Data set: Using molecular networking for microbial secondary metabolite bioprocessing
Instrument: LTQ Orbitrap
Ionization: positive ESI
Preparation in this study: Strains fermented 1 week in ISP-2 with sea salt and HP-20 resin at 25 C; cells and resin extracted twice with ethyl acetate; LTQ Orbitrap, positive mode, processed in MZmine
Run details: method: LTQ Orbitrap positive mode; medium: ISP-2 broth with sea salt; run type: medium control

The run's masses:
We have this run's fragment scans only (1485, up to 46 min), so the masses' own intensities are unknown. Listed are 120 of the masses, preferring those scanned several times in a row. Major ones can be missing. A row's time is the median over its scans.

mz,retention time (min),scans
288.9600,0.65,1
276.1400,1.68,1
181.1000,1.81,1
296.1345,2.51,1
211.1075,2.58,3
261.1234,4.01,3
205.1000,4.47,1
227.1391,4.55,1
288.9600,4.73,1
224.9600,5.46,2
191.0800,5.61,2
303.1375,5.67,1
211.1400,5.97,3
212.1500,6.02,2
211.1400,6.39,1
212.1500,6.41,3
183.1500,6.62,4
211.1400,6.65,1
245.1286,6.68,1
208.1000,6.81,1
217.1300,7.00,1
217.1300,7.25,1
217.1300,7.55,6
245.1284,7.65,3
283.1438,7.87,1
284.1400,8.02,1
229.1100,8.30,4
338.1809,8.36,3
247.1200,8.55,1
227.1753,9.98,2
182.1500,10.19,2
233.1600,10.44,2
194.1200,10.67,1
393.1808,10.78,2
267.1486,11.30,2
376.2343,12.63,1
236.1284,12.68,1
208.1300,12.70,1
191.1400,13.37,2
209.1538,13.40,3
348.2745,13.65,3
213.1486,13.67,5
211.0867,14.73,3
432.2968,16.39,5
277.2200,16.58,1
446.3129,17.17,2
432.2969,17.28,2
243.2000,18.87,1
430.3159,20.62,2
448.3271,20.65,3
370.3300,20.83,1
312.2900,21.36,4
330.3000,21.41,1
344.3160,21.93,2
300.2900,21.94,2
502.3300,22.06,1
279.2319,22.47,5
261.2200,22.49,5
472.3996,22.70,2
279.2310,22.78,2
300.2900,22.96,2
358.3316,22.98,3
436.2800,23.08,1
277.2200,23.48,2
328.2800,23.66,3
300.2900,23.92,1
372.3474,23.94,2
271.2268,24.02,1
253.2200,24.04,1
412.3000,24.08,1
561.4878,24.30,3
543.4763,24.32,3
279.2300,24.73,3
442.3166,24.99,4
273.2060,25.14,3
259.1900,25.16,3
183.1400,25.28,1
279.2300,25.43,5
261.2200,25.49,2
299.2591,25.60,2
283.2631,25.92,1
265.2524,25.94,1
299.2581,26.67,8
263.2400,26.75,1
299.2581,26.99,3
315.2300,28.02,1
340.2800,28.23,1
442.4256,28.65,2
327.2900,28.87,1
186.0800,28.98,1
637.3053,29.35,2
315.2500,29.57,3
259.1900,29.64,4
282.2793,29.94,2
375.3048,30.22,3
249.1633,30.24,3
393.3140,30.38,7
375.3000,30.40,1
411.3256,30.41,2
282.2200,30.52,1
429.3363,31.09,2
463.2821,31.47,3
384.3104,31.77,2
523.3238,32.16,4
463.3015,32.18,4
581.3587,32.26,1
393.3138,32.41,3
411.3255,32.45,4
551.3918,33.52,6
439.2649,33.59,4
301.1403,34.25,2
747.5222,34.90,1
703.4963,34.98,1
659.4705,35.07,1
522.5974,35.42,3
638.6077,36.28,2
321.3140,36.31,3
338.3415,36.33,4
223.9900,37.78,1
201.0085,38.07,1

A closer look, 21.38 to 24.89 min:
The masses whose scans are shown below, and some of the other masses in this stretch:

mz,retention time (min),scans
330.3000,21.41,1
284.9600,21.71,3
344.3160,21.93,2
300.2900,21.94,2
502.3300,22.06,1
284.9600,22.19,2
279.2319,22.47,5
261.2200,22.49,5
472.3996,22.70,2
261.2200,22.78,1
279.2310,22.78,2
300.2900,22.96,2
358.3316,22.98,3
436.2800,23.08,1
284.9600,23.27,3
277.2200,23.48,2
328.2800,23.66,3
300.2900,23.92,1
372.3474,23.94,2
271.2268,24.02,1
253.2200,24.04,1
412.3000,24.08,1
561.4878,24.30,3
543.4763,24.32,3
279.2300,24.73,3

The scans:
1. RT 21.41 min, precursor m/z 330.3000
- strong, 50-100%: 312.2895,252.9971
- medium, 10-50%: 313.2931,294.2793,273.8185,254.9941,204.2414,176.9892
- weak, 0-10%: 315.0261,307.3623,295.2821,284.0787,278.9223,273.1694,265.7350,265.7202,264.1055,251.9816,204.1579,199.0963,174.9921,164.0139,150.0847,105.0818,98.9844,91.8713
Unknown.

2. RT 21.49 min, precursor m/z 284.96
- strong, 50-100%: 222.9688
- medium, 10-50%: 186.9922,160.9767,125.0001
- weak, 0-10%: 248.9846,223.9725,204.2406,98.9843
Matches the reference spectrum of Tris(2-chloroethyl) phosphate. Formula C6H12Cl3O4P, ion [M+H]+, structure O=P(OCCCl)(OCCCl)OCCCl. No standard was run, so an isomer is possible.
Peak formulas, by exact mass: 248.9846: C6H12Cl2O4P+ (loss of HCl)

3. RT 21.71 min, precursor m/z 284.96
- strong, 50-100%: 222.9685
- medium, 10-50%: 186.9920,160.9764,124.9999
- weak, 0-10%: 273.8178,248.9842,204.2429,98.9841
C6H12Cl3O4P, seen as [M+H]+. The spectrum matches Tris(2-chloroethyl) phosphate, O=P(OCCCl)(OCCCl)OCCCl (MSI level 2).
Peak formulas, by exact mass: 248.9842: C6H12Cl2O4P+ (loss of HCl)

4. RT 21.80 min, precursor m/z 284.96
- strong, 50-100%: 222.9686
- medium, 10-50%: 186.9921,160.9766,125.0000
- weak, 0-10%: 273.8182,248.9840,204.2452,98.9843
Tris(2-chloroethyl) phosphate, C6H12Cl3O4P, [M+H]+, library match (level 2). SMILES O=P(OCCCl)(OCCCl)OCCCl.
Peak formulas, by exact mass: 248.9840: C6H12Cl2O4P+ (loss of HCl)

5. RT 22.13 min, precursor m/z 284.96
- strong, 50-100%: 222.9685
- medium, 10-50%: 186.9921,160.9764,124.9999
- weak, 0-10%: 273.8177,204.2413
[M+H]+ of Tris(2-chloroethyl) phosphate (C6H12Cl3O4P); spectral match. O=P(OCCCl)(OCCCl)OCCCl No standard was run, so an isomer is possible.

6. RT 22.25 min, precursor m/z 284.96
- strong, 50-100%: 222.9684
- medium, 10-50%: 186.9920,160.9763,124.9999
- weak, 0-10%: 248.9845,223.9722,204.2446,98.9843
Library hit: Tris(2-chloroethyl) phosphate; C6H12Cl3O4P; [M+H]+; O=P(OCCCl)(OCCCl)OCCCl.
Peak formulas, by exact mass: 248.9845: C6H12Cl2O4P+ (loss of HCl)

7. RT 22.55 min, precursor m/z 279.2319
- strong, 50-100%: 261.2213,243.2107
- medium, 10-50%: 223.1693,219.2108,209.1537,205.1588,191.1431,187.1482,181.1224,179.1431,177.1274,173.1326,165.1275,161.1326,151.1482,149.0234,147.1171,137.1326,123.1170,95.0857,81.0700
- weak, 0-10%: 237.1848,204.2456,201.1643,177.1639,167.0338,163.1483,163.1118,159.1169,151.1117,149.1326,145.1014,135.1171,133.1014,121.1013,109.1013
By mass alone: 165.1275 C11H17O+, 163.1483 C12H19+, 163.1118 C11H15O+, 161.1326 C12H17+, 151.1482 C11H19+, 151.1117 C10H15O+, 149.1326 C11H17+, 147.1171 C11H15+, 137.1326 C10H17+, 135.1171 C10H15+, 133.1014 C10H13+, 123.1170 C9H15+, 121.1013 C9H13+, 109.1013 C8H13+, 95.0857 C7H11+, 81.0700 C6H9+.

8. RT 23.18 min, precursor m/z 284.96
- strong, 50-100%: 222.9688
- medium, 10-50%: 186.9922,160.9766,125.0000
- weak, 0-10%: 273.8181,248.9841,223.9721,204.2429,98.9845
Level 2: Tris(2-chloroethyl) phosphate | C6H12Cl3O4P | [M+H]+ | O=P(OCCCl)(OCCCl)OCCCl.
Peak formulas, by exact mass: 248.9841: C6H12Cl2O4P+ (loss of HCl)

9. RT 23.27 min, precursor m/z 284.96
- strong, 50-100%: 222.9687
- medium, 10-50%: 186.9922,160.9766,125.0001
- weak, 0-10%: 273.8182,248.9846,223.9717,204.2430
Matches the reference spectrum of Tris(2-chloroethyl) phosphate. Formula C6H12Cl3O4P, ion [M+H]+, structure O=P(OCCCl)(OCCCl)OCCCl.
Peak formulas, by exact mass: 248.9846: C6H12Cl2O4P+ (loss of HCl)

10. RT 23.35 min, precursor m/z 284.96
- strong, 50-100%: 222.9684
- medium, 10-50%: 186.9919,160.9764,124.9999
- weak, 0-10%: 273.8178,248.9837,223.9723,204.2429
[M+H]+, C6H12Cl3O4P, O=P(OCCCl)(OCCCl)OCCCl, Tris(2-chloroethyl) phosphate [level 2] Regioisomers cannot be ruled out by MS2.
Peak formulas, by exact mass: 248.9837: C6H12Cl2O4P+ (loss of HCl)

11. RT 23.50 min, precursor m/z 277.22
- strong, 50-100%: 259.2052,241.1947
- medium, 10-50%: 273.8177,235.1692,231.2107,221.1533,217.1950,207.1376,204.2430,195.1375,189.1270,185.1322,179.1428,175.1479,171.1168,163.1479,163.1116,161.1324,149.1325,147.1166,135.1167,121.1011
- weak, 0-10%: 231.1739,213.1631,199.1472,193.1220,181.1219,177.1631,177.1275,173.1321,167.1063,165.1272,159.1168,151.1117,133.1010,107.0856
No confident match or formula.

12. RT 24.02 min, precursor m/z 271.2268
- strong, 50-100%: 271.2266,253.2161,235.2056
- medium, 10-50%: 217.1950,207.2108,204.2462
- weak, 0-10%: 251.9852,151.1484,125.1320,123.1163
Not annotated.

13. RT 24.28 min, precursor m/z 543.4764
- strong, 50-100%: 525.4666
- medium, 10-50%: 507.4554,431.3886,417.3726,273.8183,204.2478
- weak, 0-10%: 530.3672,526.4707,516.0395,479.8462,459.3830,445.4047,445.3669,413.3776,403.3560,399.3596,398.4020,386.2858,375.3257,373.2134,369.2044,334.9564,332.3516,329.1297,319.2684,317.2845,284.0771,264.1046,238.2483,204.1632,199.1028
Not annotated.

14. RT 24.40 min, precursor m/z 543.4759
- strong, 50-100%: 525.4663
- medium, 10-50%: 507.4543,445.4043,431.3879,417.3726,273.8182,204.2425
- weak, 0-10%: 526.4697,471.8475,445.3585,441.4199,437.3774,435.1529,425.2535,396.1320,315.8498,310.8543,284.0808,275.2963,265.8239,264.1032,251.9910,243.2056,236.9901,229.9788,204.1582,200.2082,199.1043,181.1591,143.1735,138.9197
Unknown.

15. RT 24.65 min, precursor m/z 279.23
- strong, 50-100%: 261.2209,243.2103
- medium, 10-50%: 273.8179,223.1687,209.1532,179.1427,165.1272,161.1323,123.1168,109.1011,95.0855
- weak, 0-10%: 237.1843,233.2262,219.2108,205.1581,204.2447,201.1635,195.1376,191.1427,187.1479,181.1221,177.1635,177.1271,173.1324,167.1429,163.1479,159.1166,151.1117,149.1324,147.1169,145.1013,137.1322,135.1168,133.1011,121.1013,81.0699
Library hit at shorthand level: FA 18:3 | C18H30O2 | [M+H]+.
Peak formulas, by exact mass: 261.2209: C18H29O+ (loss of H2O) | 243.2103: C18H27+ (loss of 2 H2O) | 237.1843: C15H25O2+ (loss of C3H6) | 223.1687: C14H23O2+ (loss of C4H8) | 219.2108: C16H27+ (loss of C2H4O2) | 209.1532: C13H21O2+ (loss of C5H10) | 205.1581: C14H21O+ (loss of C4H10O) | 201.1635: C15H21+ | 195.1376: C12H19O2+ (loss of C6H12) | 191.1427: C13H19O+ (loss of C5H12O) | 181.1221: C11H17O2+ (loss of C7H14) | 179.1427: C12H19O+ (loss of C6H12O) | 177.1635: C13H21+ (loss of C5H10O2) | 177.1271: C12H17O+ (loss of C6H14O) | 165.1272: C11H17O+ (loss of C7H14O) | 163.1479: C12H19+ (loss of C6H12O2) | 161.1323: C12H17+ (loss of C6H14O2) | 151.1117: C10H15O+ (loss of C8H16O) | 149.1324: C11H17+ (loss of C7H14O2) | 147.1169: C11H15+ (loss of C7H16O2) | 145.1013: C11H13+ | 137.1322: C10H17+ (loss of C8H14O2) | 135.1168: C10H15+ (loss of C8H16O2) | 133.1011: C10H13+ (loss of C8H18O2) | 123.1168: C9H15+ (loss of C9H16O2) | 121.1013: C9H13+ (loss of C9H18O2) | 109.1011: C8H13+ (loss of C10H18O2) | 95.0855: C7H11+ (loss of C11H20O2) | 81.0699: C6H9+ (loss of C12H22O2)

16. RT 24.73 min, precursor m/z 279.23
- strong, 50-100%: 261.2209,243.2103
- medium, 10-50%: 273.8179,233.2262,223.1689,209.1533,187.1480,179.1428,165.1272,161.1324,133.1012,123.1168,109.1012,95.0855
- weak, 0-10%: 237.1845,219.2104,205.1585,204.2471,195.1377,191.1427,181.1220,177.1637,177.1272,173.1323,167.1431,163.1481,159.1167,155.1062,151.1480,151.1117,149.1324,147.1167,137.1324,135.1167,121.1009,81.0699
FA 18:3, C18H30O2, [M+H]+ (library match). Class: fatty acid.
Peak formulas, by exact mass: 261.2209: C18H29O+ (loss of H2O) | 243.2103: C18H27+ (loss of 2 H2O) | 237.1845: C15H25O2+ (loss of C3H6) | 223.1689: C14H23O2+ (loss of C4H8) | 219.2104: C16H27+ (loss of C2H4O2) | 209.1533: C13H21O2+ (loss of C5H10) | 205.1585: C14H21O+ (loss of C4H10O) | 195.1377: C12H19O2+ (loss of C6H12) | 191.1427: C13H19O+ (loss of C5H12O) | 181.1220: C11H17O2+ (loss of C7H14) | 179.1428: C12H19O+ (loss of C6H12O) | 177.1637: C13H21+ (loss of C5H10O2) | 177.1272: C12H17O+ (loss of C6H14O) | 165.1272: C11H17O+ (loss of C7H14O) | 163.1481: C12H19+ (loss of C6H12O2) | 161.1324: C12H17+ (loss of C6H14O2) | 151.1480: C11H19+ (loss of C7H12O2) | 151.1117: C10H15O+ (loss of C8H16O) | 149.1324: C11H17+ (loss of C7H14O2) | 147.1167: C11H15+ (loss of C7H16O2) | 137.1324: C10H17+ (loss of C8H14O2) | 135.1167: C10H15+ (loss of C8H16O2) | 133.1012: C10H13+ (loss of C8H18O2) | 123.1168: C9H15+ (loss of C9H16O2) | 121.1009: C9H13+ (loss of C9H18O2) | 109.1012: C8H13+ (loss of C10H18O2) | 95.0855: C7H11+ (loss of C11H20O2) | 81.0699: C6H9+ (loss of C12H22O2)

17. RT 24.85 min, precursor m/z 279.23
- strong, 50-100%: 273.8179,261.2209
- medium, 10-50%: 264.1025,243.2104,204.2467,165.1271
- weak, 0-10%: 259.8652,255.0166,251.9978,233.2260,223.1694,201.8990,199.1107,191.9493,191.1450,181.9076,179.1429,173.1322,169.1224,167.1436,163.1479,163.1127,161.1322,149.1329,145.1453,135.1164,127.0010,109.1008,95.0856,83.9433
By mass alone: 169.1224 C10H17O2+, 165.1271 C11H17O+, 163.1479 C12H19+, 161.1322 C12H17+, 135.1164 C10H15+, 109.1008 C8H13+, 95.0856 C7H11+.

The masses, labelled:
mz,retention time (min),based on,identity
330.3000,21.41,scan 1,not assigned
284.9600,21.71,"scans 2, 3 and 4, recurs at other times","putatively Tris(2-chloroethyl) phosphate, C6H12Cl3O4P [M+H]+, usually a lab contaminant (perhaps background, or a peak's tail)"
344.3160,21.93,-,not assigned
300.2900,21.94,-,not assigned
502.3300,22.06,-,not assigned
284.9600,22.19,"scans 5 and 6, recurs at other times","putatively Tris(2-chloroethyl) phosphate, C6H12Cl3O4P [M+H]+, usually a lab contaminant (perhaps background, or a peak's tail)"
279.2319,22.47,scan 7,not assigned
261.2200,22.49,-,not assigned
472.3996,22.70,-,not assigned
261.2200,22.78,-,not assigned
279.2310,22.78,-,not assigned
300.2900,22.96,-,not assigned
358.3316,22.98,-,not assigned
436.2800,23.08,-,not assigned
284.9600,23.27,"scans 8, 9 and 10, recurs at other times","putatively Tris(2-chloroethyl) phosphate, C6H12Cl3O4P [M+H]+, usually a lab contaminant (perhaps background, or a peak's tail)"
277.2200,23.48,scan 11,not assigned
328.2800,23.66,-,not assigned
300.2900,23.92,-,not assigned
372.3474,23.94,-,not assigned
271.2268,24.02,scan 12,not assigned
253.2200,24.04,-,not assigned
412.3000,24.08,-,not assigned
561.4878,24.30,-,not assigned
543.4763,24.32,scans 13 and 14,not assigned
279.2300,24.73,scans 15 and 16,"putatively FA 18:3, C18H30O2 [M+H]+"